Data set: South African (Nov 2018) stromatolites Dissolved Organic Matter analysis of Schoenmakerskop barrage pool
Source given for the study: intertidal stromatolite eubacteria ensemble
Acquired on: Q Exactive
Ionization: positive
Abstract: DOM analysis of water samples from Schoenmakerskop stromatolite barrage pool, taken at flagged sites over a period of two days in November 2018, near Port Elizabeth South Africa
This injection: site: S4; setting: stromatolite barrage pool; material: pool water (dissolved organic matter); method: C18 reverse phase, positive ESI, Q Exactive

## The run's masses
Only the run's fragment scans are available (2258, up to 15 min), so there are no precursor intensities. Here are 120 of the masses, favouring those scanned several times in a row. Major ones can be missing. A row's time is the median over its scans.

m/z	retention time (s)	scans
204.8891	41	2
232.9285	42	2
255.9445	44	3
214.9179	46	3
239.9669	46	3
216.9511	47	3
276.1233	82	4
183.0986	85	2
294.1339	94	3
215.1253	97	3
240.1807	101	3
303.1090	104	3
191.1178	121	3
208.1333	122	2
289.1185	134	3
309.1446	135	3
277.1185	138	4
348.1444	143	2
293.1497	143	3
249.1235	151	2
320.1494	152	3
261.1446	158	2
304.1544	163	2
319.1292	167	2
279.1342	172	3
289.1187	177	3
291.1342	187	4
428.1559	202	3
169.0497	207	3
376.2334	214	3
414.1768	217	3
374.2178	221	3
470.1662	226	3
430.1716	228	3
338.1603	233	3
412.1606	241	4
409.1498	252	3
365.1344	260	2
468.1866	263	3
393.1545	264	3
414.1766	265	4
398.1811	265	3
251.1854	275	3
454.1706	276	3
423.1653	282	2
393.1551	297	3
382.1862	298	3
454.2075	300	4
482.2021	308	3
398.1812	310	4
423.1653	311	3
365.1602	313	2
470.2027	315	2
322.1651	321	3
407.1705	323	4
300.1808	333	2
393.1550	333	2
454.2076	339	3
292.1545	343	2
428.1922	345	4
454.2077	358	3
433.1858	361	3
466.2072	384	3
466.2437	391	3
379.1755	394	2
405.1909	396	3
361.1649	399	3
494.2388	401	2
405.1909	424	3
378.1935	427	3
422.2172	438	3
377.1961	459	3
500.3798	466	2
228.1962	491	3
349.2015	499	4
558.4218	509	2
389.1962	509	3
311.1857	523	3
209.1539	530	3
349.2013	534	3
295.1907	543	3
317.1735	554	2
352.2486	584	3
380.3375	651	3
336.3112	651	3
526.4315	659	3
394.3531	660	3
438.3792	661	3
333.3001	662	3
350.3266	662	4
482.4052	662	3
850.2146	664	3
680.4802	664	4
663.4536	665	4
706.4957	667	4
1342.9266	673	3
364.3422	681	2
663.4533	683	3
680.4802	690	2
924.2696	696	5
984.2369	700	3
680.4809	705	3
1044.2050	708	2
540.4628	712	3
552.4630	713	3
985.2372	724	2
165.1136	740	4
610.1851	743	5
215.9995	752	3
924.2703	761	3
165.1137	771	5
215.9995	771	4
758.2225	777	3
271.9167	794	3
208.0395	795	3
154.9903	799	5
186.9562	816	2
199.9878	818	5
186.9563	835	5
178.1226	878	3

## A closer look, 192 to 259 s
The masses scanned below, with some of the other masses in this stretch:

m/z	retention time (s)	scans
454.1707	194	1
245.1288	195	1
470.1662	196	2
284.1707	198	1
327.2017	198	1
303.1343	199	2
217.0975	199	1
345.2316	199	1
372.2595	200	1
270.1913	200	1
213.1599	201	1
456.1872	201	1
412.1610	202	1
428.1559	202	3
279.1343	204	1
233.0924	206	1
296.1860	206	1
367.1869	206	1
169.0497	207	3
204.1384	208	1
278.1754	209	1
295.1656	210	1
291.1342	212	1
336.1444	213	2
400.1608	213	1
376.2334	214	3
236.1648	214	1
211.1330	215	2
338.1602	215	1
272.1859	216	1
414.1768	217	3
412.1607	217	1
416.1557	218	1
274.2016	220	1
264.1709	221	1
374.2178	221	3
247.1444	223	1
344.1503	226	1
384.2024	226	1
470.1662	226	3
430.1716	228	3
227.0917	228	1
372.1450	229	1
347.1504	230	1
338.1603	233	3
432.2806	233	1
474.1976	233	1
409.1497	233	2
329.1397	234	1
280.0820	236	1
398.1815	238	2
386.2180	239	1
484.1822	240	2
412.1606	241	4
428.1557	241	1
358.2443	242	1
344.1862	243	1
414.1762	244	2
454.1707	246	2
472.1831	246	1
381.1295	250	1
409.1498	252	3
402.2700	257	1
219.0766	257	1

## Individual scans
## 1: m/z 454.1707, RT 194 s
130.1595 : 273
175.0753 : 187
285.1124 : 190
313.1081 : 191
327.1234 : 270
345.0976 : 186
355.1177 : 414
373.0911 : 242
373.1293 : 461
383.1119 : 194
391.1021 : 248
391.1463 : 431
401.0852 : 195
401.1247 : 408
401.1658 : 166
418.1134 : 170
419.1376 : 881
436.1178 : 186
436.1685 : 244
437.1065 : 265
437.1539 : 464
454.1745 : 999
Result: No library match. No confident formula. By mass alone: 130.1595 C8H20N+.

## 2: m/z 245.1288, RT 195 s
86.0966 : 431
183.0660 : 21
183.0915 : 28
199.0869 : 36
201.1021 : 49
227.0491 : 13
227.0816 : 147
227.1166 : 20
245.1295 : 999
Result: Ion formula C14H17N2O2+; adduct and structure open. Possibly formed in the source.
Fragment ions:
  m/z 86.0966 C5H12N+ (loss of C9H5NO2)
  m/z 183.0915 C12H11N2+ (loss of C2H6O2)
  m/z 199.0869 C12H11N2O+ (loss of C2H6O)
  m/z 201.1021 C12H13N2O+ (loss of C2H4O)
  m/z 245.1295 C14H17N2O2+ precursor

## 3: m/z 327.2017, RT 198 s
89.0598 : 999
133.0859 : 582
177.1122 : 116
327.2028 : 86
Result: Ion formula C14H31O8+; adduct and structure open. Likely class: Organooxygen compounds.
Fragment ions:
  m/z 89.0598 C4H9O2+
  m/z 133.0859 C6H13O3+ (loss of C8H18O5)
  m/z 177.1122 C8H17O4+ (loss of C6H14O4)
  m/z 327.2028 C14H31O8+ precursor

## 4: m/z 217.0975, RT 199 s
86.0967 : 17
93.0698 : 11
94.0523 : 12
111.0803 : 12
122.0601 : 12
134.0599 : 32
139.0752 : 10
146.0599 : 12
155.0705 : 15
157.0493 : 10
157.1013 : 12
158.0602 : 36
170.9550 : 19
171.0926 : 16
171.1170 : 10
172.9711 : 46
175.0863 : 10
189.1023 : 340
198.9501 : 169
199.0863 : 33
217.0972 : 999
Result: Ion formula C12H13N2O2+; adduct and structure open.
Fragment ions:
  m/z 134.0599 C8H8NO+ (loss of C4H5NO)
  m/z 158.0602 C10H8NO+ (loss of C2H5NO)
  m/z 171.0926 C11H11N2+ (loss of CH2O2)
  m/z 189.1023 C11H13N2O+ (loss of CO)
  m/z 199.0863 C12H11N2O+ (loss of H2O)
  m/z 217.0972 C12H13N2O2+ precursor

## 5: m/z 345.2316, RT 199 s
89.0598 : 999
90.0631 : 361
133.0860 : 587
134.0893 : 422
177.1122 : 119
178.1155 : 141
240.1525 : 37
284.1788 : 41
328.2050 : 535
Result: [M+NH4]+ of C14H30O8, probably heptaethylene glycol, OCCOCCOCCOCCOCCOCCOCCO. Likely class: Organooxygen compounds. What was isolated is the M+1 isotope of that ion.

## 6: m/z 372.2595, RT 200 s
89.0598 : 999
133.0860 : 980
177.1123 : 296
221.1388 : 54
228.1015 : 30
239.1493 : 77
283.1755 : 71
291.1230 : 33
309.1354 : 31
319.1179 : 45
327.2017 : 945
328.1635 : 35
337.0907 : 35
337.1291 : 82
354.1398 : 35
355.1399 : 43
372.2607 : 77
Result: C16H38NO8+; most likely C16H34O8 as [M+NH4]+. No structure assigned.
Fragment ions:
  m/z 89.0598 C4H9O2+
  m/z 133.0860 C6H13O3+
  m/z 177.1123 C8H17O4+
  m/z 239.1493 C10H23O6+ (loss of C6H15NO2)
  m/z 283.1755 C12H27O7+ (loss of C4H11NO)
  m/z 327.2017 C14H31O8+ (loss of C2H7N)
  m/z 372.2607 C16H38NO8+ precursor
Possible structures for C16H34O8 [M+NH4]+ (probability):
  0.20 CCOCCOCCOCCOCCOCCOCCOCCO
  0.80 not listed

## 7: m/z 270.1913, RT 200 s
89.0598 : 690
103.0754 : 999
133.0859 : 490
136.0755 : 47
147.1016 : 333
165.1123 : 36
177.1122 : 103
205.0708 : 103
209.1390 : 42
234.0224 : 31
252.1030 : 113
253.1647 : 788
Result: 2,5,8,11,14-Pentaoxahexadecan-16-ol, COCCOCCOCCOCCOCCO; C11H24O6, [M+NH4]+. No standard was run. Likely class: Organooxygen compounds.
Fragment ions:
  m/z 89.0598 C4H9O2+
  m/z 103.0754 C5H11O2+ from *CCOCCOC
  m/z 133.0859 C6H13O3+
  m/z 147.1016 C7H15O3+ from *CCOCCOCCOC
  m/z 177.1122 C8H17O4+
  m/z 209.1390 C9H21O5+ (loss of C2H7NO)
  m/z 253.1647 C11H25O6+ (loss of NH3)
Possible structures for C11H24O6 [M+NH4]+ (probability):
  0.94 2,5,8,11,14-Pentaoxahexadecan-16-ol, COCCOCCOCCOCCOCCO
  0.06 not listed

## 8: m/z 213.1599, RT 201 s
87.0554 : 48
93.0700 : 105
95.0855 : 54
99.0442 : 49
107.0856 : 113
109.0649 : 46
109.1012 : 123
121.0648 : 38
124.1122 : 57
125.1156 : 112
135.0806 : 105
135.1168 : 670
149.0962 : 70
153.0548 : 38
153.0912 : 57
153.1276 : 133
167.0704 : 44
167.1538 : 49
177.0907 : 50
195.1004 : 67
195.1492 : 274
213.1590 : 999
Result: Ion formula C11H21N2O2+; adduct and structure open.
Fragment ions:
  m/z 87.0554 C3H7N2O+ (loss of C8H14O)
  m/z 93.0700 C7H9+ (loss of C4H12N2O2)
  m/z 95.0855 C7H11+ (loss of C4H10N2O2)
  m/z 99.0442 C5H7O2+ (loss of C6H14N2)
  m/z 107.0856 C8H11+ (loss of C3H10N2O2)
  m/z 109.0649 C7H9O+ (loss of C4H12N2O)
  m/z 109.1012 C8H13+ (loss of C3H8N2O2)
  m/z 121.0648 C8H9O+
  m/z 124.1122 C8H14N+ (loss of C3H7NO2)
  m/z 135.0806 C9H11O+
  m/z 135.1168 C10H15+ (loss of CH6N2O2)
  m/z 149.0962 C10H13O+
  m/z 153.0912 C9H13O2+ (loss of C2H8N2)
  m/z 153.1276 C10H17O+ (loss of CH4N2O)
  m/z 167.1538 C10H19N2+ (loss of CH2O2)
  m/z 195.1492 C11H19N2O+ (loss of H2O)
  m/z 213.1590 C11H21N2O2+ precursor

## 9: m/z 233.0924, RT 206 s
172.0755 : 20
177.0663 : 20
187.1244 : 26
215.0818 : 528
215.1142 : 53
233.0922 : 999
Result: Ion formula C12H13N2O3+; adduct and structure open.
Fragment ions:
  m/z 215.0818 C12H11N2O2+ (loss of H2O)
  m/z 233.0922 C12H13N2O3+ precursor

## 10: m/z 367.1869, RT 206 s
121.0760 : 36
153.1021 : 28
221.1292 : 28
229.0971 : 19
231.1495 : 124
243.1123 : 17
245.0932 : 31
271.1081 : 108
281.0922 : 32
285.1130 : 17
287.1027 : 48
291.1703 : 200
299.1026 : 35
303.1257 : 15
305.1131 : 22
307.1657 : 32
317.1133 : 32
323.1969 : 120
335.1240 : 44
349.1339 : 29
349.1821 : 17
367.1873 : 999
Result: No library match. Ranked ion formulas (unconfirmed): C18H27N2O6+, score 0.34. Mass differences fit CO2 to 323.1969, C2H4O2 to 307.1657, C6H10O4 to 221.1292. By mass alone: 153.1021 C8H13N2O+, 121.0760 C7H9N2+.

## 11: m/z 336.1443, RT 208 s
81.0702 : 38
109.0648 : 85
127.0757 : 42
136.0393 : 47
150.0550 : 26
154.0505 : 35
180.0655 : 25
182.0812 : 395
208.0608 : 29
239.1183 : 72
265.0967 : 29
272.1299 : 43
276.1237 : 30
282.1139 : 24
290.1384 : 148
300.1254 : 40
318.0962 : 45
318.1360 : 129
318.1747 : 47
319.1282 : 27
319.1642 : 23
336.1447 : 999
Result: C17H22NO6+; most likely C17H21NO6 as [M+H]+. No structure assigned.
Fragment ions:
  m/z 81.0702 C6H9+
  m/z 109.0648 C7H9O+
  m/z 127.0757 C7H11O2+
  m/z 136.0393 C7H6NO2+
  m/z 150.0550 C8H8NO2+ (loss of C9H14O4)
  m/z 154.0505 C7H8NO3+ (loss of C10H14O3)
  m/z 180.0655 C9H10NO3+ (loss of C8H12O3)
  m/z 182.0812 C9H12NO3+ (loss of C8H10O3)
  m/z 208.0608 C10H10NO4+ (loss of C7H12O2)
  m/z 276.1237 C15H18NO4+ (loss of C2H4O2)
  m/z 290.1384 C16H20NO4+ (loss of CH2O2)
  m/z 336.1447 C17H22NO6+ precursor

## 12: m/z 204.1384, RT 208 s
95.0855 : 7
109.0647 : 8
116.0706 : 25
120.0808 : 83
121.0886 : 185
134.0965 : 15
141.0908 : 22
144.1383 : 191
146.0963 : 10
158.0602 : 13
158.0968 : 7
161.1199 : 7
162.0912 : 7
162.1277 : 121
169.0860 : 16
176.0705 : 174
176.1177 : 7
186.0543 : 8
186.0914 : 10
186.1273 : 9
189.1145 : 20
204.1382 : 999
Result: Ion formula C13H18NO+; adduct and structure open.

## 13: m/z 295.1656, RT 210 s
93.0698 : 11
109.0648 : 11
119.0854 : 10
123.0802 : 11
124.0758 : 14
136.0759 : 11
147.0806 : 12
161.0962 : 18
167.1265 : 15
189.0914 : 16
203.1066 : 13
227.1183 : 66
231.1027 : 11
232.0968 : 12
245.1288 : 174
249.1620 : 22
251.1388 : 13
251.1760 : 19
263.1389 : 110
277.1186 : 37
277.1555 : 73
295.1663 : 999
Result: Ion formula C15H23N2O4+; adduct and structure open.
Fragment ions:
  m/z 93.0698 C7H9+
  m/z 109.0648 C7H9O+ (loss of C8H14N2O3)
  m/z 119.0854 C9H11+ (loss of C6H12N2O4)
  m/z 124.0758 C7H10NO+ (loss of C8H13NO3)
  m/z 136.0759 C8H10NO+ (loss of C7H13NO3)
  m/z 147.0806 C10H11O+ (loss of C5H12N2O3)
  m/z 161.0962 C11H13O+ (loss of C4H10N2O3)
  m/z 189.0914 C12H13O2+ (loss of C3H10N2O2)
  m/z 203.1066 C13H15O2+ (loss of C2H8N2O2)
  m/z 227.1183 C14H15N2O+
  m/z 232.0968 C13H14NO3+
  m/z 245.1288 C14H17N2O2+
  m/z 251.1388 C13H19N2O3+ (loss of C2H4O)
  m/z 251.1760 C14H23N2O2+ (loss of CO2)
  m/z 263.1389 C14H19N2O3+ (loss of CH4O)
  m/z 277.1555 C15H21N2O3+ (loss of H2O)
  m/z 295.1663 C15H23N2O4+ precursor

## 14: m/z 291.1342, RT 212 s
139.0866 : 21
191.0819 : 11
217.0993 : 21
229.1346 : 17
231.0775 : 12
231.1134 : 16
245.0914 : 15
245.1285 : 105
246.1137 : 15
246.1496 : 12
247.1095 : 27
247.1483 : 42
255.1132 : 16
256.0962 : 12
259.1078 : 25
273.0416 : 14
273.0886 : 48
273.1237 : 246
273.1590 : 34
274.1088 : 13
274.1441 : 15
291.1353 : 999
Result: Ion formula C15H19N2O4+; adduct and structure open.
Fragment ions:
  m/z 139.0866 C7H11N2O+ (loss of C8H8O3)
  m/z 191.0819 C10H11N2O2+ (loss of C5H8O2)
  m/z 231.1134 C13H15N2O2+ (loss of C2H4O2)
  m/z 245.0914 C13H13N2O3+ (loss of C2H6O)
  m/z 245.1285 C14H17N2O2+ (loss of CH2O2)
  m/z 255.1132 C15H15N2O2+ (loss of 2 H2O)
  m/z 256.0962 C15H14NO3+ (loss of H2O + NH3)
  m/z 259.1078 C14H15N2O3+ (loss of CH4O)
  m/z 273.1237 C15H17N2O3+ (loss of H2O)
  m/z 291.1353 C15H19N2O4+ precursor

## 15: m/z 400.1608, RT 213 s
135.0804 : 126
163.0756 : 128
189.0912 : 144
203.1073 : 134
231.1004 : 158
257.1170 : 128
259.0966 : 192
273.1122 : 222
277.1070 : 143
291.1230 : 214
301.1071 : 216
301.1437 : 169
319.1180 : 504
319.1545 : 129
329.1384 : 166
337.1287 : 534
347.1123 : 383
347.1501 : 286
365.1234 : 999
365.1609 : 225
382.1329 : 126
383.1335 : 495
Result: C18H26NO9+; most likely C18H22O9 as [M+NH4]+. No structure assigned.
Fragment ions:
  m/z 135.0804 C9H11O+
  m/z 163.0756 C10H11O2+
  m/z 189.0912 C12H13O2+
  m/z 203.1073 C13H15O2+ (loss of C5H11NO7)
  m/z 257.1170 C16H17O3+
  m/z 259.0966 C15H15O4+
  m/z 273.1122 C16H17O4+
  m/z 277.1070 C15H17O5+ (loss of C3H9NO4)
  m/z 291.1230 C16H19O5+ (loss of C2H7NO4)
  m/z 301.1071 C17H17O5+
  m/z 319.1180 C17H19O6+
  m/z 337.1287 C17H21O7+ (loss of CH5NO2)
  m/z 347.1123 C18H19O7+ (loss of 2 H2O + NH3)
  m/z 365.1234 C18H21O8+ (loss of H2O + NH3)
  m/z 383.1335 C18H23O9+ (loss of NH3)

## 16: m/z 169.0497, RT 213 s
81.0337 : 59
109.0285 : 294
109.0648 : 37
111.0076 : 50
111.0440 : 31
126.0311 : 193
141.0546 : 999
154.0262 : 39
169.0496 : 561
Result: C8H9O4+; most likely C8H8O4 as [M+H]+. No structure assigned.
Fragment ions:
  m/z 81.0337 C5H5O+ (loss of C3H4O3)
  m/z 109.0285 C6H5O2+ (loss of C2H4O2)
  m/z 111.0076 C5H3O3+ (loss of C3H6O)
  m/z 126.0311 C6H6O3+•
  m/z 141.0546 C7H9O3+ (loss of CO)
  m/z 169.0496 C8H9O4+ precursor

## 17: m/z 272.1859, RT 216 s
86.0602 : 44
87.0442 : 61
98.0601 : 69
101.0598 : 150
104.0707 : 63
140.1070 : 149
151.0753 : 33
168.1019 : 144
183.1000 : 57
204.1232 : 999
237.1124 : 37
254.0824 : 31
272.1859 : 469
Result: Tentative composition C14H26NO4+.
Fragment ions:
  m/z 86.0602 C4H8NO+ (loss of C10H18O3)
  m/z 87.0442 C4H7O2+ (loss of C10H19NO2)
  m/z 98.0601 C5H8NO+ (loss of C9H18O3)
  m/z 101.0598 C5H9O2+ (loss of C9H17NO2)
  m/z 104.0707 C4H10NO2+ (loss of C10H16O2)
  m/z 140.1070 C8H14NO+ (loss of C6H12O3)
  m/z 168.1019 C9H14NO2+ (loss of C5H12O2)
  m/z 204.1232 C9H18NO4+ (loss of C5H8)
  m/z 272.1859 C14H26NO4+ precursor

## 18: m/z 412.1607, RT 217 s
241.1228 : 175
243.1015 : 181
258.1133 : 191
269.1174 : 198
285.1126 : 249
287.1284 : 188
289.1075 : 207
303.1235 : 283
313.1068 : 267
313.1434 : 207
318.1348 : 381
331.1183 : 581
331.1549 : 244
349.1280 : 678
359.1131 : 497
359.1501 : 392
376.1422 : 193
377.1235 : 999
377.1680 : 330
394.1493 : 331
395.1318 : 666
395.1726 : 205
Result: Ion formula C19H26NO9+; adduct and structure open.
Fragment ions:
  m/z 241.1228 C16H17O2+ (loss of C3H9NO7)
  m/z 243.1015 C15H15O3+ (loss of C4H11NO6)
  m/z 258.1133 C15H16NO3+ (loss of C4H10O6)
  m/z 269.1174 C17H17O3+
  m/z 285.1126 C17H17O4+
  m/z 287.1284 C17H19O4+ (loss of C2H7NO5)
  m/z 289.1075 C16H17O5+ (loss of C3H9NO4)
  m/z 303.1235 C17H19O5+ (loss of C2H7NO4)
  m/z 313.1068 C18H17O5+
  m/z 318.1348 C17H20NO5+ (loss of C2H6O4)
  m/z 331.1183 C18H19O6+
  m/z 349.1280 C18H21O7+ (loss of CH5NO2)
  m/z 359.1131 C19H19O7+ (loss of 2 H2O + NH3)
  m/z 377.1235 C19H21O8+ (loss of H2O + NH3)
  m/z 394.1493 C19H24NO8+ (loss of H2O)

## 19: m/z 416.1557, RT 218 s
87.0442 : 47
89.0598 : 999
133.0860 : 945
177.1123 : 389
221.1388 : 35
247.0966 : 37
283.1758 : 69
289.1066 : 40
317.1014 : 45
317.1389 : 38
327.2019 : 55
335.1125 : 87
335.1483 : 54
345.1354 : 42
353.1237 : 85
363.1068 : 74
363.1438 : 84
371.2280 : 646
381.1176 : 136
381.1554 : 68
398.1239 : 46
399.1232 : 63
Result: C18H26NO10+; most likely C18H22O10 as [M+NH4]+. No structure assigned.
Fragment ions:
  m/z 87.0442 C4H7O2+
  m/z 89.0598 C4H9O2+
  m/z 133.0860 C6H13O3+
  m/z 177.1123 C8H17O4+
  m/z 289.1066 C16H17O5+
  m/z 317.1014 C17H17O6+
  m/z 335.1125 C17H19O7+
  m/z 353.1237 C17H21O8+ (loss of CH5NO2)
  m/z 363.1068 C18H19O8+ (loss of 2 H2O + NH3)
  m/z 381.1176 C18H21O9+ (loss of H2O + NH3)

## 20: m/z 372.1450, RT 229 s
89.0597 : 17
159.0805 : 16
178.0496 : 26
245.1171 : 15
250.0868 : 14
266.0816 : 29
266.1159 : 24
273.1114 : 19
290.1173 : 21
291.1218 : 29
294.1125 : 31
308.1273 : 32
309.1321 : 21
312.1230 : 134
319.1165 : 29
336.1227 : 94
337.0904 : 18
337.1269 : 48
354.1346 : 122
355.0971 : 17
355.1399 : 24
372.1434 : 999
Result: C20H22NO6+; most likely C20H21NO6 as [M+H]+. No structure assigned.
Fragment ions:
  m/z 89.0597 C4H9O2+
  m/z 159.0805 C11H11O+
  m/z 178.0496 C9H8NO3+ (loss of C11H14O3)
  m/z 245.1171 C15H17O3+ (loss of C5H5NO3)
  m/z 250.0868 C16H12NO2+ (loss of C4H10O4)
  m/z 266.0816 C16H12NO3+ (loss of C4H10O3)
  m/z 266.1159 C14H18O5+•
  m/z 273.1114 C16H17O4+ (loss of C4H5NO2)
  m/z 290.1173 C19H16NO2+
  m/z 291.1218 C16H19O5+ (loss of C4H3NO)
  m/z 294.1125 C18H16NO3+ (loss of C2H6O3)
  m/z 308.1273 C19H18NO3+ (loss of CH2O2 + H2O)
  m/z 312.1230 C18H18NO4+ (loss of C2H4O2)
  m/z 319.1165 C17H19O6+ (loss of C3H3N)
  m/z 336.1227 C20H18NO4+ (loss of 2 H2O)
  m/z 354.1346 C20H20NO5+ (loss of H2O)
  m/z 372.1434 C20H22NO6+ precursor
Possible structures for C20H21NO6 [M+H]+ (probability):
  0.10 Divergolide M, CCC(C=CC(=O)O)CCC(=O)c1c(O)c(C)cc2c1C(=O)C=C(N)C2=O
  0.90 not listed

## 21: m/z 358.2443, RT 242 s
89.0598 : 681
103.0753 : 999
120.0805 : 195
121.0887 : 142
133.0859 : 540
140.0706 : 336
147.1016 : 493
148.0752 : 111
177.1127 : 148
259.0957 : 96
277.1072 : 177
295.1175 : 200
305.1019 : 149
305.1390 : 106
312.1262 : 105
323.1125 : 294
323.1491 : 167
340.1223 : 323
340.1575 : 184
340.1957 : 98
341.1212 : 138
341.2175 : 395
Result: Ion formula C15H36NO8+; adduct and structure open.
Fragment ions:
  m/z 89.0598 C4H9O2+
  m/z 103.0753 C5H11O2+
  m/z 133.0859 C6H13O3+
  m/z 147.1016 C7H15O3+
  m/z 177.1127 C8H17O4+
  m/z 341.2175 C15H33O8+ (loss of NH3)

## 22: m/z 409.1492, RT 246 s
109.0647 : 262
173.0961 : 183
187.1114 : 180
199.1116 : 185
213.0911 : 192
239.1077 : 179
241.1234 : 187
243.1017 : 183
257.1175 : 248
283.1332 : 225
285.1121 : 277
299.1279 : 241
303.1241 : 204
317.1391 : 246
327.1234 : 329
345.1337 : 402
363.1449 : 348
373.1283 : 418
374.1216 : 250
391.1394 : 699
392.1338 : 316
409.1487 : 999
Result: Ion formula C20H25O9+; adduct and structure open.
Fragment ions:
  m/z 109.0647 C7H9O+
  m/z 173.0961 C12H13O+
  m/z 187.1114 C13H15O+
  m/z 199.1116 C14H15O+
  m/z 213.0911 C14H13O2+ (loss of C6H12O7)
  m/z 243.1017 C15H15O3+ (loss of C5H10O6)
  m/z 257.1175 C16H17O3+ (loss of C4H8O6)
  m/z 283.1332 C18H19O3+ (loss of C2H6O6)
  m/z 285.1121 C17H17O4+ (loss of C3H8O5)
  m/z 299.1279 C18H19O4+ (loss of C2H6O5)
  m/z 317.1391 C18H21O5+ (loss of C2H4O4)
  m/z 327.1234 C19H19O5+
  m/z 345.1337 C19H21O6+ (loss of CH2O2 + H2O)
  m/z 363.1449 C19H23O7+ (loss of CH2O2)
  m/z 373.1283 C20H21O7+ (loss of 2 H2O)
  m/z 391.1394 C20H23O8+ (loss of H2O)
  m/z 409.1487 C20H25O9+ precursor

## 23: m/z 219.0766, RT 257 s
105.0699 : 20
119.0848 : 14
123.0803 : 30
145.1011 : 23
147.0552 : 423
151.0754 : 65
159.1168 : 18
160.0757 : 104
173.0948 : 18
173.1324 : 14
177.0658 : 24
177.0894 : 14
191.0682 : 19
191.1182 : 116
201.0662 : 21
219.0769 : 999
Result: C11H11N2O3+; most likely C11H10N2O3 as [M+H]+. No structure assigned.
Fragment ions:
  m/z 105.0699 C8H9+ (loss of C3H2N2O3)
  m/z 147.0552 C8H7N2O+ (loss of C3H4O2)
  m/z 151.0754 C9H11O2+ (loss of C2N2O)
  m/z 160.0757 C10H10NO+ (loss of CHNO2)
  m/z 177.0658 C9H9N2O2+ (loss of C2H2O)
  m/z 201.0662 C11H9N2O2+ (loss of H2O)
  m/z 219.0769 C11H11N2O3+ precursor
Possible structures for C11H10N2O3 [M+H]+ (probability):
  0.10 O=C(O)CCn1cnc2ccccc2c1=O
  0.90 not listed

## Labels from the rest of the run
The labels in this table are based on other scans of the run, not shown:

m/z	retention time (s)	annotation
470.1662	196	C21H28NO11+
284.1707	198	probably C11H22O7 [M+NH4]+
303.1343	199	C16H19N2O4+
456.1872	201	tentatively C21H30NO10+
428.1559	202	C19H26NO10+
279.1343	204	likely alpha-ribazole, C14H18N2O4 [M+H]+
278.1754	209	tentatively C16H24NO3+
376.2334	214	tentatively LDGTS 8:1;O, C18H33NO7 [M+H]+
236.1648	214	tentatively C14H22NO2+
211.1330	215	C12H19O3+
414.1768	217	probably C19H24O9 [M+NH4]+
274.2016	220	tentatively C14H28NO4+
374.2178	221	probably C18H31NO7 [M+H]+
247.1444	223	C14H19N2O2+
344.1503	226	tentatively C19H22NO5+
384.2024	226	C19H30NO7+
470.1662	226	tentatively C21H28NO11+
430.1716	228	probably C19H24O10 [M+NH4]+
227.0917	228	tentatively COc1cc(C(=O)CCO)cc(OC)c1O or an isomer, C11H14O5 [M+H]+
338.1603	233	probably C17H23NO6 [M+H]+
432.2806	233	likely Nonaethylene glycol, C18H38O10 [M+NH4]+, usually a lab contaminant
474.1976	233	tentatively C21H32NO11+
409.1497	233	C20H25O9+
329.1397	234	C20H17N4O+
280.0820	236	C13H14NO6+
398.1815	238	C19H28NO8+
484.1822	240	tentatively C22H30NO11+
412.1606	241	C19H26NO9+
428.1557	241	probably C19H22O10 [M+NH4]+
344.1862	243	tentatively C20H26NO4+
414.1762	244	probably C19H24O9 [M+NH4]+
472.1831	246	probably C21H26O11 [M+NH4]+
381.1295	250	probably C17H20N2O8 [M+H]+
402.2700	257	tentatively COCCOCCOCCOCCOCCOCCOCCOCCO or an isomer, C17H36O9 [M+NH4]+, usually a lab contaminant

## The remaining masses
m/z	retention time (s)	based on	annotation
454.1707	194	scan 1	unlabelled
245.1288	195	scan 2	probably C14H17N2O2+
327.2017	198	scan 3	C14H31O8+, in a PEG-type series, so probably a contaminant
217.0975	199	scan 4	C12H13N2O2+
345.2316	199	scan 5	perhaps an isotope peak of C14H34NO8+
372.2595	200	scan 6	probably C16H34O8 [M+NH4]+, in a PEG-type series, so probably a contaminant
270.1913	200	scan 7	2,5,8,11,14-Pentaoxahexadecan-16-ol, C11H24O6 [M+NH4]+, usually a lab contaminant
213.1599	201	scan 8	C11H21N2O2+
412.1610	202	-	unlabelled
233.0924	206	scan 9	C12H13N2O3+
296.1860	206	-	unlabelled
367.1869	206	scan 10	unlabelled
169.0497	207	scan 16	probably C8H8O4 [M+H]+
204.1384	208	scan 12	probably C13H18NO+
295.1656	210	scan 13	C15H23N2O4+
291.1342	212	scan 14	C15H19N2O4+
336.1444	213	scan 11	probably C17H21NO6 [M+H]+
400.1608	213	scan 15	probably C18H22O9 [M+NH4]+
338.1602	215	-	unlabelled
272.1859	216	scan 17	tentatively C14H26NO4+
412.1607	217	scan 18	C19H26NO9+
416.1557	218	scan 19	probably C18H22O10 [M+NH4]+
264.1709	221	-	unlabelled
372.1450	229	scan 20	probably C20H21NO6 [M+H]+
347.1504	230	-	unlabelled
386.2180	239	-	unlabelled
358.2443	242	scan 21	C15H36NO8+, in a PEG-type series, so probably a contaminant
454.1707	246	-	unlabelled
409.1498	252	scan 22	C20H25O9+
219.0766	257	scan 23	probably C11H10N2O3 [M+H]+